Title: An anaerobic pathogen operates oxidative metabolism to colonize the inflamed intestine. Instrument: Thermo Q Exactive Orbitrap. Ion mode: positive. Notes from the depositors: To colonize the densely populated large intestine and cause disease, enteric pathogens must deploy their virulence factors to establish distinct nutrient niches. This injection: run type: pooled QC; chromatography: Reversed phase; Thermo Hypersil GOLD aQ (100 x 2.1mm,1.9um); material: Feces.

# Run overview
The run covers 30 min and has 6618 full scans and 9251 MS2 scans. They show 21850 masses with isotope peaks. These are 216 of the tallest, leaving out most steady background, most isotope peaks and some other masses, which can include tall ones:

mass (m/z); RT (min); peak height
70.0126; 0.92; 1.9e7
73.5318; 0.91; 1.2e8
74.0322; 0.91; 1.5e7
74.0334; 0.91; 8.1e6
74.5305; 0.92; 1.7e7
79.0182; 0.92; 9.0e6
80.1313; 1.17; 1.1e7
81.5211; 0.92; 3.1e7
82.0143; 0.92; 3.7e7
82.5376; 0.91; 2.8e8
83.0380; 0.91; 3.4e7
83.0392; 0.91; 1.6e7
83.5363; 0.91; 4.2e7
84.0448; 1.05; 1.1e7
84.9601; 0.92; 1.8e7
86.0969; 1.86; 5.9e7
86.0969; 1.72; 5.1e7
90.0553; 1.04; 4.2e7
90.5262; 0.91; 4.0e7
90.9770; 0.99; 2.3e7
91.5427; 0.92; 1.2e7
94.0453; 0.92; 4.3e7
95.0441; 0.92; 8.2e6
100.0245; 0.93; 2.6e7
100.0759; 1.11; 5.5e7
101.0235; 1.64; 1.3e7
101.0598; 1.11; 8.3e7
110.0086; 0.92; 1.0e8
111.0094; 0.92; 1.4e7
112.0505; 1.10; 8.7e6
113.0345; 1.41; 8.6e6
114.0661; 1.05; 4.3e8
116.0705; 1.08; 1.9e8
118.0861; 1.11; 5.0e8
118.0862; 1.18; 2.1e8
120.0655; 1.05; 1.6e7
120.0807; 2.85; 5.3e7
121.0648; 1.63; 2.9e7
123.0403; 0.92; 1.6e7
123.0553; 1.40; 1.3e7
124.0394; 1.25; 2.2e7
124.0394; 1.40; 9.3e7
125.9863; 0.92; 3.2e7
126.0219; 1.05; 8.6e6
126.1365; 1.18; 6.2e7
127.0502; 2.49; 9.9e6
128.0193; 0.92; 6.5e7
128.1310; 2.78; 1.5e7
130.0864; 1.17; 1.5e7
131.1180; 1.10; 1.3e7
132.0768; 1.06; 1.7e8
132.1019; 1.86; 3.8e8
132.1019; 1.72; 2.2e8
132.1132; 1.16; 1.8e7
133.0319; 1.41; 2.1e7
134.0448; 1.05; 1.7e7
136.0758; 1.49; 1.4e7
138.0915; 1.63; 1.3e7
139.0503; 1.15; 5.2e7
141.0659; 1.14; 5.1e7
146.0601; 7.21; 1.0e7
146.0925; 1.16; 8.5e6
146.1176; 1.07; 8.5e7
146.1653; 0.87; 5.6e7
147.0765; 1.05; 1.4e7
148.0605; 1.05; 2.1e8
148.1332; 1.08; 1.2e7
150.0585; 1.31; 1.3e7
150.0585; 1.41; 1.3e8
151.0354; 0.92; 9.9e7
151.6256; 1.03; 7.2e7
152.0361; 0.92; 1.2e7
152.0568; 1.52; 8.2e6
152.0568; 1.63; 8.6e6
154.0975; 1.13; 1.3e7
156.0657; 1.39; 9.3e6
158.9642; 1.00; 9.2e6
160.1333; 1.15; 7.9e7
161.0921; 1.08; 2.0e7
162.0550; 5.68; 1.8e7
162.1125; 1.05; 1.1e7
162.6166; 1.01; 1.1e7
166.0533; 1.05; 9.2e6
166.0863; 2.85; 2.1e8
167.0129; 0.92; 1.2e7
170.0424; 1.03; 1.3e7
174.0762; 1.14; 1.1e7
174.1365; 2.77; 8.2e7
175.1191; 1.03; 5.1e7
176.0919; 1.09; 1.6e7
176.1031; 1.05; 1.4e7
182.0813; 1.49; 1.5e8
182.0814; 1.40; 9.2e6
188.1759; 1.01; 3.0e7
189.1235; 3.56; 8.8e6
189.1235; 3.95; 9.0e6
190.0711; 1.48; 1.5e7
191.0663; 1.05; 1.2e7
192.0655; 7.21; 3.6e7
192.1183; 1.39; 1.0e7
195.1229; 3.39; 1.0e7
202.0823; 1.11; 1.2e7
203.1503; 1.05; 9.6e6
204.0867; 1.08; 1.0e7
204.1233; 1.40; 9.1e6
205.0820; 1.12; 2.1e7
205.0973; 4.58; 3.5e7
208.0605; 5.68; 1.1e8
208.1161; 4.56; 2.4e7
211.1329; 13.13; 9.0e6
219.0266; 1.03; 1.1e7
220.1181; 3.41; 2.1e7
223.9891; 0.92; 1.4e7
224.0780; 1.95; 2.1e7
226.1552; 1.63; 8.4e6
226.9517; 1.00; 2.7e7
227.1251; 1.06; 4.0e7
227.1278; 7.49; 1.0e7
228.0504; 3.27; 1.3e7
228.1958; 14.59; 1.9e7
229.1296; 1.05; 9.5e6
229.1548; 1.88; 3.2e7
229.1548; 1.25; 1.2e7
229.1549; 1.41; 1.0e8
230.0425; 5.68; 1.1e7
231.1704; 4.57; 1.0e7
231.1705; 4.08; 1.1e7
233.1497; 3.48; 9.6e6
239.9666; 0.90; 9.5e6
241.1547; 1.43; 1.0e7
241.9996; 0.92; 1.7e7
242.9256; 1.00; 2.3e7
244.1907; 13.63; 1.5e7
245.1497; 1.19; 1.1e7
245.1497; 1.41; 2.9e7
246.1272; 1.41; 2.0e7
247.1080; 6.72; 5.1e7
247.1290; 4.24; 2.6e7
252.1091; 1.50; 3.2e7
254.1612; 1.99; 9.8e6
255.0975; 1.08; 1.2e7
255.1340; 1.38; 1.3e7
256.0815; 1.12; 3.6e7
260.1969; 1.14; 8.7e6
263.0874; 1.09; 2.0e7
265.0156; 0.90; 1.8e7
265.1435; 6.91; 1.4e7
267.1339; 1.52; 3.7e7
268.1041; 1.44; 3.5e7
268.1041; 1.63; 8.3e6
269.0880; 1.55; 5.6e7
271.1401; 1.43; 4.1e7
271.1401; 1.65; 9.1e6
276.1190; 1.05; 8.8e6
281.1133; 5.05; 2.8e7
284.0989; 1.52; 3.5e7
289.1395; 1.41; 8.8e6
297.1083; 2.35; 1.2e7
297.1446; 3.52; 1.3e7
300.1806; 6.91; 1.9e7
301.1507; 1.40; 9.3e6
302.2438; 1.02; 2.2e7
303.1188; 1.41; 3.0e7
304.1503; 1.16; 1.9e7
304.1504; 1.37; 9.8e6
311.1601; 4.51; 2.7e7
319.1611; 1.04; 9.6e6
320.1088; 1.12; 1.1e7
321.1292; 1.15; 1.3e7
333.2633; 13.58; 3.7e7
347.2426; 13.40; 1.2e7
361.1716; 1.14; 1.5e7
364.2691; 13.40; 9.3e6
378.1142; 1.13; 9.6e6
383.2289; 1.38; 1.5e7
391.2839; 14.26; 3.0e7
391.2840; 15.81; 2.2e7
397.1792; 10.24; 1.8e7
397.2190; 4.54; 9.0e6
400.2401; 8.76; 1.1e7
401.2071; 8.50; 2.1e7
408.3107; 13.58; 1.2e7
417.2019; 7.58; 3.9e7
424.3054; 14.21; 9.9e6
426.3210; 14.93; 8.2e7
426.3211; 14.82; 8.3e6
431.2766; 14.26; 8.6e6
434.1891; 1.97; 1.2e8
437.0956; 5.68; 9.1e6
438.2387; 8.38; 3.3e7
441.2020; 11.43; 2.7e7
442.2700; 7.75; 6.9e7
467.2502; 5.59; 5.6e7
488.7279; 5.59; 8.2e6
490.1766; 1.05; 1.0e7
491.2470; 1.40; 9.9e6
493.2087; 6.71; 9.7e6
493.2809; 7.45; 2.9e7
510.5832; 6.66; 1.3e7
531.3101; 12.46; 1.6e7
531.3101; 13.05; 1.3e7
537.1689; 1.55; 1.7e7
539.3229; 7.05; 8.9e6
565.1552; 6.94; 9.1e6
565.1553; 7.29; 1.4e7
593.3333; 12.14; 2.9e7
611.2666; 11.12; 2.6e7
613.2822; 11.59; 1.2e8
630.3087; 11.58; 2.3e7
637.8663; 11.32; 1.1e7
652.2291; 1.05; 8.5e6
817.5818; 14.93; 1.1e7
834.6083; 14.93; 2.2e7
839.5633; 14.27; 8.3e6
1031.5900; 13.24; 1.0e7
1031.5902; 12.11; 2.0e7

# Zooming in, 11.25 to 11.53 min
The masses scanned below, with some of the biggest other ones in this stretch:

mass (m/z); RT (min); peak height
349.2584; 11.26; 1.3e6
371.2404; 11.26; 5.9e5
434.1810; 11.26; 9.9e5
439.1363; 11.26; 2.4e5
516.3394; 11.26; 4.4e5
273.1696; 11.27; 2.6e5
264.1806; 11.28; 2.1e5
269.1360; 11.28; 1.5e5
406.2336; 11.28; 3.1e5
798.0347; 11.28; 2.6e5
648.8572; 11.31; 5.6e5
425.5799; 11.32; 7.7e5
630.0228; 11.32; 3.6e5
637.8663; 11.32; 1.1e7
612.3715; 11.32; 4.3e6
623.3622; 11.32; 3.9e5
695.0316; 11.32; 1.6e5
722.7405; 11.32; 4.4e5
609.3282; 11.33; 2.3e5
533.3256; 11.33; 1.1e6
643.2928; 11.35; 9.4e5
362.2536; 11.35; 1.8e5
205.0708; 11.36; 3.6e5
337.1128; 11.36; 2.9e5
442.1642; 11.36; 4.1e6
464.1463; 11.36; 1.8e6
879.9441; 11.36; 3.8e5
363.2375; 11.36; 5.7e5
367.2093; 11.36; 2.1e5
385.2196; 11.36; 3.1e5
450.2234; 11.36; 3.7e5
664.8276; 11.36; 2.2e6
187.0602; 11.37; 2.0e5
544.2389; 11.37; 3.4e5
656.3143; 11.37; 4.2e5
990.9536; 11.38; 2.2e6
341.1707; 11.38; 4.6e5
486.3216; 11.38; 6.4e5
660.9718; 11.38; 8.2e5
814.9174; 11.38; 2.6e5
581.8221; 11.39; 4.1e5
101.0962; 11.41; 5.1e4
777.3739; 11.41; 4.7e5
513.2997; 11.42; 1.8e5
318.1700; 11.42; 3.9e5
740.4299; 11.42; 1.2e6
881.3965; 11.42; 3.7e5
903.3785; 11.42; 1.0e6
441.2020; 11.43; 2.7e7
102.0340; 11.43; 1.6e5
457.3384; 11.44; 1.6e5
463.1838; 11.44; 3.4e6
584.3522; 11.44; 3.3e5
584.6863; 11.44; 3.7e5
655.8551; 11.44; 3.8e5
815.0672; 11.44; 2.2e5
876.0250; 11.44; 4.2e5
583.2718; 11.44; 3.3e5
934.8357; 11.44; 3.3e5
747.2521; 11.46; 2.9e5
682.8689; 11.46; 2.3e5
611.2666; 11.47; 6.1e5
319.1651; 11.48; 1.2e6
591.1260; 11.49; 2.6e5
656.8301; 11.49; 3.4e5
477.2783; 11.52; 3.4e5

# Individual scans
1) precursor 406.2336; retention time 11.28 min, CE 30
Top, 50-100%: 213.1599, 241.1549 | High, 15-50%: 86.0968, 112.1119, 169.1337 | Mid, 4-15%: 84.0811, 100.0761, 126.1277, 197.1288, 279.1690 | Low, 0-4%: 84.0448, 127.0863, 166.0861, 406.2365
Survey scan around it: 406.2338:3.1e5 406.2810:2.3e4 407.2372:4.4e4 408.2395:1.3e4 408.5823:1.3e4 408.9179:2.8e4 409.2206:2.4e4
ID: Ion C21H32N3O5+, likely [M+H]+ of C21H31N3O5; structure open.
Annotated peaks:
  406.2365 precursor
  241.1549 C12H21N2O3+
  213.1599 C11H21N2O2+
  197.1288 C10H17N2O2+
  169.1337 C9H17N2O+
  126.1277 C8H16N+
  112.1119 C7H14N+
  100.0761 C5H10NO+
  86.0968 C5H12N+
  84.0811 C5H10N+

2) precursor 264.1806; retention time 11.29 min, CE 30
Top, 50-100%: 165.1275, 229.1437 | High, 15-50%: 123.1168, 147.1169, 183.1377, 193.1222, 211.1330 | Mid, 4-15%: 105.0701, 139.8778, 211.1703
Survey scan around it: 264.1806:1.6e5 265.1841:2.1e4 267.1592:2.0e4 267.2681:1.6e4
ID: Ion C12H26NO5+, likely [M+NH4]+ of C12H22O5; structure open.
Annotated peaks:
  229.1437 C12H21O4+
  211.1330 C12H19O3+
  193.1222 C12H17O2+
  183.1377 C11H19O2+
  165.1275 C11H17O+
  147.1169 C11H15+
  123.1168 C9H15+
  105.0701 C8H9+

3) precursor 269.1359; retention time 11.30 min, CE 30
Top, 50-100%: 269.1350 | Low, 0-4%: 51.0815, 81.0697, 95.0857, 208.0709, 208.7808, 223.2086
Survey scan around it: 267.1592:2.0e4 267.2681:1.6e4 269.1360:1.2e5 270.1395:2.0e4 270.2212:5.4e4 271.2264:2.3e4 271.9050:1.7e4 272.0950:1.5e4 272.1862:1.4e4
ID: Appears at about the same time as scan 2, and together they fit one molecule, C12H22O5, as [M+NH4]+ there and [M+Na]+ here. That would make the ion C12H22NaO5+.
Annotated peaks:
  269.1350 precursor
  95.0857 C7H11+
  81.0697 C6H9+

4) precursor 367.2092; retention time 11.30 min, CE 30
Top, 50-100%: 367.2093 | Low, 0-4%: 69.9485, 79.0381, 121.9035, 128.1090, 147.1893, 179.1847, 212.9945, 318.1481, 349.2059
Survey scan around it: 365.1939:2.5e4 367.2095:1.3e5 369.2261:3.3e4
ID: Best ion formula, uncertain: C18H32NaO6+. This scan alone may not settle the call.

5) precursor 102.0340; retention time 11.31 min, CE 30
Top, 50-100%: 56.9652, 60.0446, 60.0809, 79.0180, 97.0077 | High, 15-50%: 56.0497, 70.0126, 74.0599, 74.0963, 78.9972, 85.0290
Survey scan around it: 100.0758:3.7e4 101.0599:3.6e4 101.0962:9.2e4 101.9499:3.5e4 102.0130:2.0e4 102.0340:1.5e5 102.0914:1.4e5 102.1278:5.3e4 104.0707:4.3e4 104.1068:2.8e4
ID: Unknown. The spectrum may be mixed.

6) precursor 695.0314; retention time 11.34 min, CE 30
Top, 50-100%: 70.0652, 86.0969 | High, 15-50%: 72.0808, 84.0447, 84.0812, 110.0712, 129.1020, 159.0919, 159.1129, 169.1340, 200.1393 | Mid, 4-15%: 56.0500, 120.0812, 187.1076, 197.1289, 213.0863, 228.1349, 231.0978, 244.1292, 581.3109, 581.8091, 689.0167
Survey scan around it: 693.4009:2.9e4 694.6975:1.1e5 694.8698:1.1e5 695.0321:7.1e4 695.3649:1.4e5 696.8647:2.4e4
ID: Fragments with one fitting formula: 169.1340 C9H17N2O+, 159.1129 C7H15N2O2+, 159.0919 C10H11N2+, 129.1020 C6H13N2O+, 120.0812 C8H10N+, 110.0712 C5H8N3+, 86.0969 C5H12N+, 84.0812 C5H10N+, 84.0447 C4H6NO+, 72.0808 C4H10N+, 70.0652 C4H8N+, 56.0500 C3H6N+. Possible markers: 159.0919 (tryptophan immonium), 110.0712 (histidine immonium), 86.0969 (leucine or isoleucine immonium). The spectrum may be mixed.

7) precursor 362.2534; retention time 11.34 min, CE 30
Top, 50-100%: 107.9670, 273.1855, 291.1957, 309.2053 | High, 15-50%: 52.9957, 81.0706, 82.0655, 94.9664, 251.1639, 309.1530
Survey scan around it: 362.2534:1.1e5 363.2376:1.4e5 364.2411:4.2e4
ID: Best ion formula, uncertain: C18H36NO6+.
Annotated peaks:
  309.2053 C18H29O4+
  291.1957 C18H27O3+
  273.1855 C18H25O2+
  251.1639 C15H23O3+
  81.0706 C6H9+

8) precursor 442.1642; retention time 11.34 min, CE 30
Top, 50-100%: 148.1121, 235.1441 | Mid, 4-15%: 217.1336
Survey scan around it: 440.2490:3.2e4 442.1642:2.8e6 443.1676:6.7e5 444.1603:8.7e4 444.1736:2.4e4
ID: Ranked ion formulas (unconfirmed): C19H28N3O7S+, score 0.85. If right, neutral C19H27N3O7S, [M+H]+. Under C19H28N3O7S+: assigned ions: 235.1441 C13H19N2O2+, 217.1336 C13H17N2O+, 148.1121 C10H14N+.

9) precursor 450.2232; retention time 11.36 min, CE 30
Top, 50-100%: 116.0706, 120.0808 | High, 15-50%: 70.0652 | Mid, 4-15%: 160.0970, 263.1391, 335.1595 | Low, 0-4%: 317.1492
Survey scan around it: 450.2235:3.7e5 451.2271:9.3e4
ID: Ion C22H32N3O7+, likely [M+H]+ of C22H31N3O7; structure open.
Annotated peaks:
  335.1595 C17H23N2O5+
  263.1391 C14H19N2O3+
  160.0970 C7H14NO3+
  120.0808 C8H10N+
  116.0706 C5H10NO2+
  70.0652 C4H8N+

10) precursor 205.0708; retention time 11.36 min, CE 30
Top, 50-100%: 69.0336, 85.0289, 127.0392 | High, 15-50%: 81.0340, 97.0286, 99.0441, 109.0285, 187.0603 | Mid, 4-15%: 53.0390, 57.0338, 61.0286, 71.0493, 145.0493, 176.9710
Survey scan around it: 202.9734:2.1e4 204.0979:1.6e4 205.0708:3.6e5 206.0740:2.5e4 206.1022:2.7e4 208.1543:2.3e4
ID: Composition C8H13O6+; not identified further.
Annotated peaks:
  187.0603 C8H11O5+
  145.0493 C6H9O4+
  127.0392 C6H7O3+
  109.0285 C6H5O2+
  99.0441 C5H7O2+
  97.0286 C5H5O2+
  85.0289 C4H5O2+
  81.0340 C5H5O+
  71.0493 C4H7O+
  69.0336 C4H5O+
  61.0286 C2H5O2+
  57.0338 C3H5O+
  53.0390 C4H5+

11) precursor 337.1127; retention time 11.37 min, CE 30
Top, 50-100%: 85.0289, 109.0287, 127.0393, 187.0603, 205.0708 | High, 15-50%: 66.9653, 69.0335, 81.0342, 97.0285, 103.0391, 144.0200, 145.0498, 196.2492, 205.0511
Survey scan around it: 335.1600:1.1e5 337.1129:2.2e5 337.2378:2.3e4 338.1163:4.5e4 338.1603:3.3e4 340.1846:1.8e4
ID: Best ion formula, uncertain: C13H21O10+.
Annotated peaks:
  205.0708 C8H13O6+
  187.0603 C8H11O5+
  145.0498 C6H9O4+
  127.0393 C6H7O3+
  109.0287 C6H5O2+
  103.0391 C4H7O3+
  97.0285 C5H5O2+
  85.0289 C4H5O2+
  81.0342 C5H5O+
  69.0335 C4H5O+

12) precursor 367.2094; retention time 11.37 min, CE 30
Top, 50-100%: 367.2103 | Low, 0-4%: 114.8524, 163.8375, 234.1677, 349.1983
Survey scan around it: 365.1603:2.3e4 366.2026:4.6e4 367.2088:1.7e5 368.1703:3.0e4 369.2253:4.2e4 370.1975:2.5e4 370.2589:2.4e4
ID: Best ion formula, uncertain: C18H32NaO6+. This scan alone may not settle the call.

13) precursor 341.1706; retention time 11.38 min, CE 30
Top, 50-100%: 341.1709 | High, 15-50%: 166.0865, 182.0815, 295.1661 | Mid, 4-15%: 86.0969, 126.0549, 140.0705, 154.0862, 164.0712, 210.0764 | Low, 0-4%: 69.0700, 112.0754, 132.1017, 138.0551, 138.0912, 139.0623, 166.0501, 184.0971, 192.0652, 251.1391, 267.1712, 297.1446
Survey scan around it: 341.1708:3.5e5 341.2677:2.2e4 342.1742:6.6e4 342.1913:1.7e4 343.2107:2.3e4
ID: Composition C16H25N2O6+; not identified further.
Annotated peaks:
  341.1709 precursor
  297.1446 C14H21N2O5+
  295.1661 C15H23N2O4+
  251.1391 C13H19N2O3+
  210.0764 C10H12NO4+
  192.0652 C10H10NO3+
  184.0971 C9H14NO3+
  182.0815 C9H12NO3+
  166.0865 C9H12NO2+
  166.0501 C8H8NO3+
  164.0712 C9H10NO2+
  154.0862 C8H12NO2+
  140.0705 C7H10NO2+
  138.0551 C7H8NO2+
  126.0549 C6H8NO2+
  112.0754 C6H10NO+
  86.0969 C5H12N+

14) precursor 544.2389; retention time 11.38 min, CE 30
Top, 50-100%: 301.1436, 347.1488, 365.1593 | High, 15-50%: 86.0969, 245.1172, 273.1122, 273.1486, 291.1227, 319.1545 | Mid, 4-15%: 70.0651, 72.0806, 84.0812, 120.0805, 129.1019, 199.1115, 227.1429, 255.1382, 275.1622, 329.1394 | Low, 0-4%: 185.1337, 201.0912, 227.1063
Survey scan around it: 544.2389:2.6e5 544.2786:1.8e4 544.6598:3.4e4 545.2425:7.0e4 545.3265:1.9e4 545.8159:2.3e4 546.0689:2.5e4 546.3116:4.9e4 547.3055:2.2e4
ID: Composition C25H38NO12+; not identified further.
Annotated peaks:
  365.1593 C19H25O7+
  347.1488 C19H23O6+
  319.1545 C18H23O5+
  301.1436 C18H21O4+
  291.1227 C16H19O5+
  273.1486 C17H21O3+
  273.1122 C16H17O4+
  255.1382 C17H19O2+
  245.1172 C15H17O3+
  227.1429 C16H19O+
  199.1115 C14H15O+

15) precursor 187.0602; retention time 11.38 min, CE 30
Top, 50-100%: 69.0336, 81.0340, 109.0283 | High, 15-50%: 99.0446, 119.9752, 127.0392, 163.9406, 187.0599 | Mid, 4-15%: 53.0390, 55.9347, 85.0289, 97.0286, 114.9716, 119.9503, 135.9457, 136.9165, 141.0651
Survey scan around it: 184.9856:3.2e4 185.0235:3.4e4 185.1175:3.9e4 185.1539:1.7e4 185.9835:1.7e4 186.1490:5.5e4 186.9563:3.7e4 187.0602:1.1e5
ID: Comes out with scan 10, whose fragments include this mass, so it may be a piece formed before the scan. Going by this scan only: Composition C8H11O5+; not identified further.
Possible structures for C8H12O6 [M+H-H2O]+ (probability):
  CC(=O)OC1C(O)C2COC(O2)C1O 0.24
  CC(=O)OC1C2OCC(O2)C(O)C1O 0.23
  other 0.53
Annotated peaks:
  187.0599 precursor
  127.0392 C6H7O3+
  109.0283 C6H5O2+
  99.0446 C5H7O2+
  97.0286 C5H5O2+
  85.0289 C4H5O2+
  81.0340 C5H5O+
  69.0336 C4H5O+
  53.0390 C4H5+

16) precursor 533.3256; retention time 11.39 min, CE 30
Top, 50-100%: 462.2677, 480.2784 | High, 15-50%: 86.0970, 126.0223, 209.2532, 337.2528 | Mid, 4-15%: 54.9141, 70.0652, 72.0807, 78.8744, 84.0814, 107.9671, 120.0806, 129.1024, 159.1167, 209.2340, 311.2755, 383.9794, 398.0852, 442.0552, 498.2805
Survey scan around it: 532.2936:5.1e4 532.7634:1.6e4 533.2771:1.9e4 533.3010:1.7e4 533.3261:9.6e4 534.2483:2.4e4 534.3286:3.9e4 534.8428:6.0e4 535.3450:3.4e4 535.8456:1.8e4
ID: Tentatively taurohyocholic acid, CC(CCC(=O)NCCS(=O)(=O)O)C1CCC2C3C(O)C(O)C4CC(O)CCC4(C)C3CCC12C or a related isomer (C26H45NO7S, [M+NH4]+). Class: Steroids and steroid derivatives.
Possible structures for C26H45NO7S [M+NH4]+ (probability):
  taurohyocholic acid, CC(CCC(=O)NCCS(=O)(=O)O)C1CCC2C3C(O)C(O)C4CC(O)CCC4(C)C3CCC12C 0.13
  CC(CCC(=O)NCCS(=O)(=O)O)C1CCC2C3(O)CCC4CC(O)CCC4(C)C3CC(O)C12C 0.09
  other 0.78
Annotated peaks:
  480.2784 C26H42NO5S+
  462.2677 C26H40NO4S+
  159.1167 C12H15+
  129.1024 C6H13N2O+
  126.0223 C2H8NO3S+
  120.0806 C8H10N+
  86.0970 C5H12N+
  84.0814 C5H10N+
  72.0807 C4H10N+
  70.0652 C4H8N+

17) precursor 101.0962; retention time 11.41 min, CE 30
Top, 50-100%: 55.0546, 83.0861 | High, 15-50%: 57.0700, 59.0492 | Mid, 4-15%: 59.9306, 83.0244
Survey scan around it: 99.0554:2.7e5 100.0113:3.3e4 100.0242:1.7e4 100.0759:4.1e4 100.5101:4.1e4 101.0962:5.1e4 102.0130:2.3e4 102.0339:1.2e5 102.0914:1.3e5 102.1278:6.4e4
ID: Ion C6H13O+, likely [M+H]+ of C6H12O; structure open.
Annotated peaks:
  83.0861 C6H11+
  59.0492 C3H7O+
  57.0700 C4H9+
  55.0546 C4H7+

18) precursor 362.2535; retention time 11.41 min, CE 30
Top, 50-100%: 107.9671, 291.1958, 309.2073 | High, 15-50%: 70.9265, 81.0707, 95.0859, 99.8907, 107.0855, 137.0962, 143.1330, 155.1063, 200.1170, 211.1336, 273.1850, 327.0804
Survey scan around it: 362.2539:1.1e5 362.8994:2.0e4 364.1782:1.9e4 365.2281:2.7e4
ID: Best ion formula, uncertain: C18H36NO6+.
Possible structures for C18H32O6 [M+NH4]+ (probability):
  delta14-10-PhytoF, CCC(O)C=CC1OC(C(O)CCCCCCCC(=O)O)CC1O 0.26
  delta14-9-PhytoF, CCC(O)C=CC(O)C1CC(O)C(CCCCCCCC(=O)O)O1 0.17
  FA 18:2+4O, CCC(O)C1CC(O)C(C=CC(O)CCCCCCCC(=O)O)O1 0.15
  other 0.42
Annotated peaks:
  309.2073 C18H29O4+
  291.1958 C18H27O3+
  273.1850 C18H25O2+
  155.1063 C9H15O2+
  137.0962 C9H13O+
  107.0855 C8H11+
  95.0859 C7H11+
  81.0707 C6H9+

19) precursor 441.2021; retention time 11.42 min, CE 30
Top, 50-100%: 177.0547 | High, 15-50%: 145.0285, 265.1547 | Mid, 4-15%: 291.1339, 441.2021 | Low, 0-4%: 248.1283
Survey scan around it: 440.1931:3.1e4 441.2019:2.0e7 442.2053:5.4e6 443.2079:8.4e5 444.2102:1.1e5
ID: Tentative: Diferuloyl putrescine (C24H28N2O6, [M+H]+), COc1cc(C=CC(=O)NCCCCNC(=O)C=Cc2ccc(O)c(OC)c2)ccc1O, or a close isomer.
Annotated peaks:
  441.2021 precursor
  291.1339 C15H19N2O4+
  265.1547 C14H21N2O3+
  248.1283 C14H18NO3+
  177.0547 C10H9O3+
  145.0285 C9H5O2+

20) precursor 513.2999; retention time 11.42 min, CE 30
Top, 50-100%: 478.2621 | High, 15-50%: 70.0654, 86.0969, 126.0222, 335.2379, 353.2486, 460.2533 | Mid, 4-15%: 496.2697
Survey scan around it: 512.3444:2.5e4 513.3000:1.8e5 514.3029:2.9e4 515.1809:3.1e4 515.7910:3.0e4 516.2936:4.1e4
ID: Ion C26H45N2O6S+, likely [M+NH4]+ of C26H41NO6S; structure open.
Annotated peaks:
  478.2621 C26H40NO5S+
  460.2533 C26H38NO4S+
  353.2486 C24H33O2+
  335.2379 C24H31O+
  126.0222 C2H8NO3S+
  86.0969 C5H12N+
  70.0654 C4H8N+

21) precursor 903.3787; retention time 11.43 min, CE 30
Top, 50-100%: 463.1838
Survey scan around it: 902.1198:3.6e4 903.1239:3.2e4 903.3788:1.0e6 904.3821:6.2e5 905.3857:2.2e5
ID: Elutes with scan 19, and together they fit one molecule, C24H28N2O6, as [M+H]+ there and [2M+Na]+ here. That would make the ion C48H56N4NaO12+.

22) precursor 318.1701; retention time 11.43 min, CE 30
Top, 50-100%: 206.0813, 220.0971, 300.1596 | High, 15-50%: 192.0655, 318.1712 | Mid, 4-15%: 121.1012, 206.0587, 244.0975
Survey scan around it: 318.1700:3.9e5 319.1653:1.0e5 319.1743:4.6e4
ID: Composition C18H24NO4+; not identified further.
Annotated peaks:
  318.1712 precursor
  300.1596 C18H22NO3+
  244.0975 C14H14NO3+
  220.0971 C12H14NO3+
  206.0813 C11H12NO3+
  192.0655 C10H10NO3+
  121.1012 C9H13+

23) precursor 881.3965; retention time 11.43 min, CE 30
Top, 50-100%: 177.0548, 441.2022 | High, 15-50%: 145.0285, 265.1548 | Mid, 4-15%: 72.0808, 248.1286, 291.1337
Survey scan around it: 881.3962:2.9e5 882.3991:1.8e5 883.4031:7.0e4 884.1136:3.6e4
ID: Appears at about the same time as scan 19, and the two masses fit one molecule, C24H28N2O6, as [M+H]+ there and [2M+H]+ here. The ion is then C48H57N4O12+.
Annotated peaks:
  441.2022 C24H29N2O6+
  291.1337 C15H19N2O4+
  265.1548 C14H21N2O3+
  248.1286 C14H18NO3+
  177.0548 C10H9O3+
  145.0285 C9H5O2+
  72.0808 C4H10N+

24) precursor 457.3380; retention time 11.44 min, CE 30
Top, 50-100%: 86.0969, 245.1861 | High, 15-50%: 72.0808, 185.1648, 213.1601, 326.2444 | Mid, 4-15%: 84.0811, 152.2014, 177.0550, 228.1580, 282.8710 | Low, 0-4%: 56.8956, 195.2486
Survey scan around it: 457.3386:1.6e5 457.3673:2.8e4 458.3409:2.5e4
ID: Ion C23H45N4O5+, likely [M+H]+ of C23H44N4O5; structure open.
Annotated peaks:
  326.2444 C17H32N3O3+
  245.1861 C12H25N2O3+
  213.1601 C11H21N2O2+
  185.1648 C10H21N2O+
  177.0550 C10H9O3+
  86.0969 C5H12N+
  84.0811 C5H10N+
  72.0808 C4H10N+

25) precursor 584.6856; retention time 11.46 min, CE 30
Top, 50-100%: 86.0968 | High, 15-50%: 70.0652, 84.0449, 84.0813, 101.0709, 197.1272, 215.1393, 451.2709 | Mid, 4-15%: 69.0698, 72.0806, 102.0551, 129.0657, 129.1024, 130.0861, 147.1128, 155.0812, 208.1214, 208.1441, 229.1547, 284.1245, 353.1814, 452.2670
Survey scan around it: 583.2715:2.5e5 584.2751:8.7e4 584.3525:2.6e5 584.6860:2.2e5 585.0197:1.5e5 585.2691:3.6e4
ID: Fragments with one fitting formula: 155.0812 C7H11N2O2+, 147.1128 C6H15N2O2+, 130.0861 C6H12NO2+, 129.1024 C6H13N2O+, 129.0657 C5H9N2O2+, 102.0551 C4H8NO2+, 101.0709 C4H9N2O+, 86.0968 C5H12N+, 84.0813 C5H10N+, 84.0449 C4H6NO+, 72.0806 C4H10N+, 70.0652 C4H8N+, 69.0698 C5H9+. Possible markers: 86.0968 (leucine or isoleucine immonium), 84.0813 (lysine or pipecolate immonium), 84.0449 (glutamate or glutamine fragment). The spectrum may be mixed.

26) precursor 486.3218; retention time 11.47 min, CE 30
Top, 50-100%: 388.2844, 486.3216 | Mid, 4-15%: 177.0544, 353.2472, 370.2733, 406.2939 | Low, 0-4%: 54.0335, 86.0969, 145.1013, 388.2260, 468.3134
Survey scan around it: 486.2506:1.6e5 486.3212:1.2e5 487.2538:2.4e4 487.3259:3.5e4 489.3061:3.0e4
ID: Best ion formula, uncertain: C29H44NO5+. The spectrum may be mixed.
Annotated peaks:
  486.3216 precursor
  388.2844 C24H38NO3+
  370.2733 C24H36NO2+
  353.2472 C24H33O2+
  177.0544 C10H9O3+

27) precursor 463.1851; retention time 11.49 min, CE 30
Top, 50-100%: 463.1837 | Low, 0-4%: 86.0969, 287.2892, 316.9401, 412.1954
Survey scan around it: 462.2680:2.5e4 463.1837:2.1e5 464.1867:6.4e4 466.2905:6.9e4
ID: Comes out with scan 19, and together they fit one molecule, C24H28N2O6, as [M+H]+ there and [M+Na]+ here. The ion is then C24H28N2NaO6+.

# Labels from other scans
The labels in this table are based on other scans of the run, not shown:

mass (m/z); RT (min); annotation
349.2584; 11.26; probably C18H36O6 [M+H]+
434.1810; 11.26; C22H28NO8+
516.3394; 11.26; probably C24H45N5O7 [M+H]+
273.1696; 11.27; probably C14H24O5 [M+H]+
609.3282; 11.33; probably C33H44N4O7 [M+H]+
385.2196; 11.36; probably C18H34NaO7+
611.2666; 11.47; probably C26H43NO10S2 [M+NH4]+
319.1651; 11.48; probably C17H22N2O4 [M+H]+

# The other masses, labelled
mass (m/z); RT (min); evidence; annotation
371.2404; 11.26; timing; probably [M+Na]+ of the molecule that gives 349.2584 (C18H36O6)
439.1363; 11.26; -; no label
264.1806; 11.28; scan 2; probably C12H22O5 [M+NH4]+
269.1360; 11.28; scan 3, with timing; probably [M+Na]+ of the molecule that gives 264.1806 (C12H22O5)
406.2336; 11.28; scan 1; probably C21H31N3O5 [M+H]+
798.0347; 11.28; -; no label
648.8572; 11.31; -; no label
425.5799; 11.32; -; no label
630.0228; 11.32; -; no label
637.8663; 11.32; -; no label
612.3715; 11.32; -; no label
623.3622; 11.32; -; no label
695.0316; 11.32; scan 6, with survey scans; probably an isotope peak of 694.6981
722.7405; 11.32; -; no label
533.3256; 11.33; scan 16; tentatively taurohyocholic acid or an isomer, C26H45NO7S [M+NH4]+
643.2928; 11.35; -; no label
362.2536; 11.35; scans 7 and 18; tentatively C18H36NO6+
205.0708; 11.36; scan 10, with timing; C8H13O6+, probably an in-source fragment of the molecule that gives 337.1128 (tentatively C13H21O10+)
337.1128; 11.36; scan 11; tentatively C13H21O10+
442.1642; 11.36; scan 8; no label
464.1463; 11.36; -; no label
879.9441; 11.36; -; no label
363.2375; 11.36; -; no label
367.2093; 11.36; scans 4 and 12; tentatively C18H32NaO6+
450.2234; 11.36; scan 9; probably C22H31N3O7 [M+H]+
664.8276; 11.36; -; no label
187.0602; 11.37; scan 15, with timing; C8H11O5+, probably an in-source fragment of the molecule that gives 205.0708 (C8H13O6+)
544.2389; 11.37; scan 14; C25H38NO12+
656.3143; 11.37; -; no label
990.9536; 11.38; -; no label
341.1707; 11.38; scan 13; C16H25N2O6+
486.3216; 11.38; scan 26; tentatively C29H44NO5+ (the spectrum may be mixed)
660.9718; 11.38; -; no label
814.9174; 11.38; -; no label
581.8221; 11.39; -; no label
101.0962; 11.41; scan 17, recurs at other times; probably C6H12O [M+H]+ (perhaps background, or a peak's tail)
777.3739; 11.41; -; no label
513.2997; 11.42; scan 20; probably C26H41NO6S [M+NH4]+
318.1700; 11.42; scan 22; C18H24NO4+
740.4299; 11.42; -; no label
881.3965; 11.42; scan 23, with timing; probably [2M+H]+ of the molecule that gives 441.2020 (tentatively Diferuloyl putrescine or an isomer)
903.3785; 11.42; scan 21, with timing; probably [2M+Na]+ of the molecule that gives 441.2020 (tentatively Diferuloyl putrescine or an isomer)
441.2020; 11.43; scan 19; tentatively Diferuloyl putrescine or an isomer, C24H28N2O6 [M+H]+
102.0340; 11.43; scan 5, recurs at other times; no label (perhaps background, or a peak's tail)
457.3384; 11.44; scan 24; probably C23H44N4O5 [M+H]+
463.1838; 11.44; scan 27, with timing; probably [M+Na]+ of the molecule that gives 441.2020 (tentatively Diferuloyl putrescine or an isomer)
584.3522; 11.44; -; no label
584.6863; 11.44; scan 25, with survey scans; probably an isotope peak of 584.3522
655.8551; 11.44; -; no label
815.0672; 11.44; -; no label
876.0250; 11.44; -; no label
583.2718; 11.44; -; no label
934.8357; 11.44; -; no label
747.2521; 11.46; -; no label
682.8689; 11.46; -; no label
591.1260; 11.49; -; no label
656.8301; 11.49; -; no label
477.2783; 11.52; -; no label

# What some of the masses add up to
- At 11.26 min, 2 masses probably come from one molecule, C18H36O6: 349.2584 [M+H]+ and 371.2404 [M+Na]+.
- At 11.28 min, 2 masses probably come from one molecule, C12H22O5: 264.1806 [M+NH4]+ and 269.1360 [M+Na]+.
- At 11.43 min, 4 masses probably come from one molecule, tentatively Diferuloyl putrescine or an isomer (C24H28N2O6): 441.2020 [M+H]+, 463.1838 [M+Na]+, 881.3965 [2M+H]+ and 903.3785 [2M+Na]+.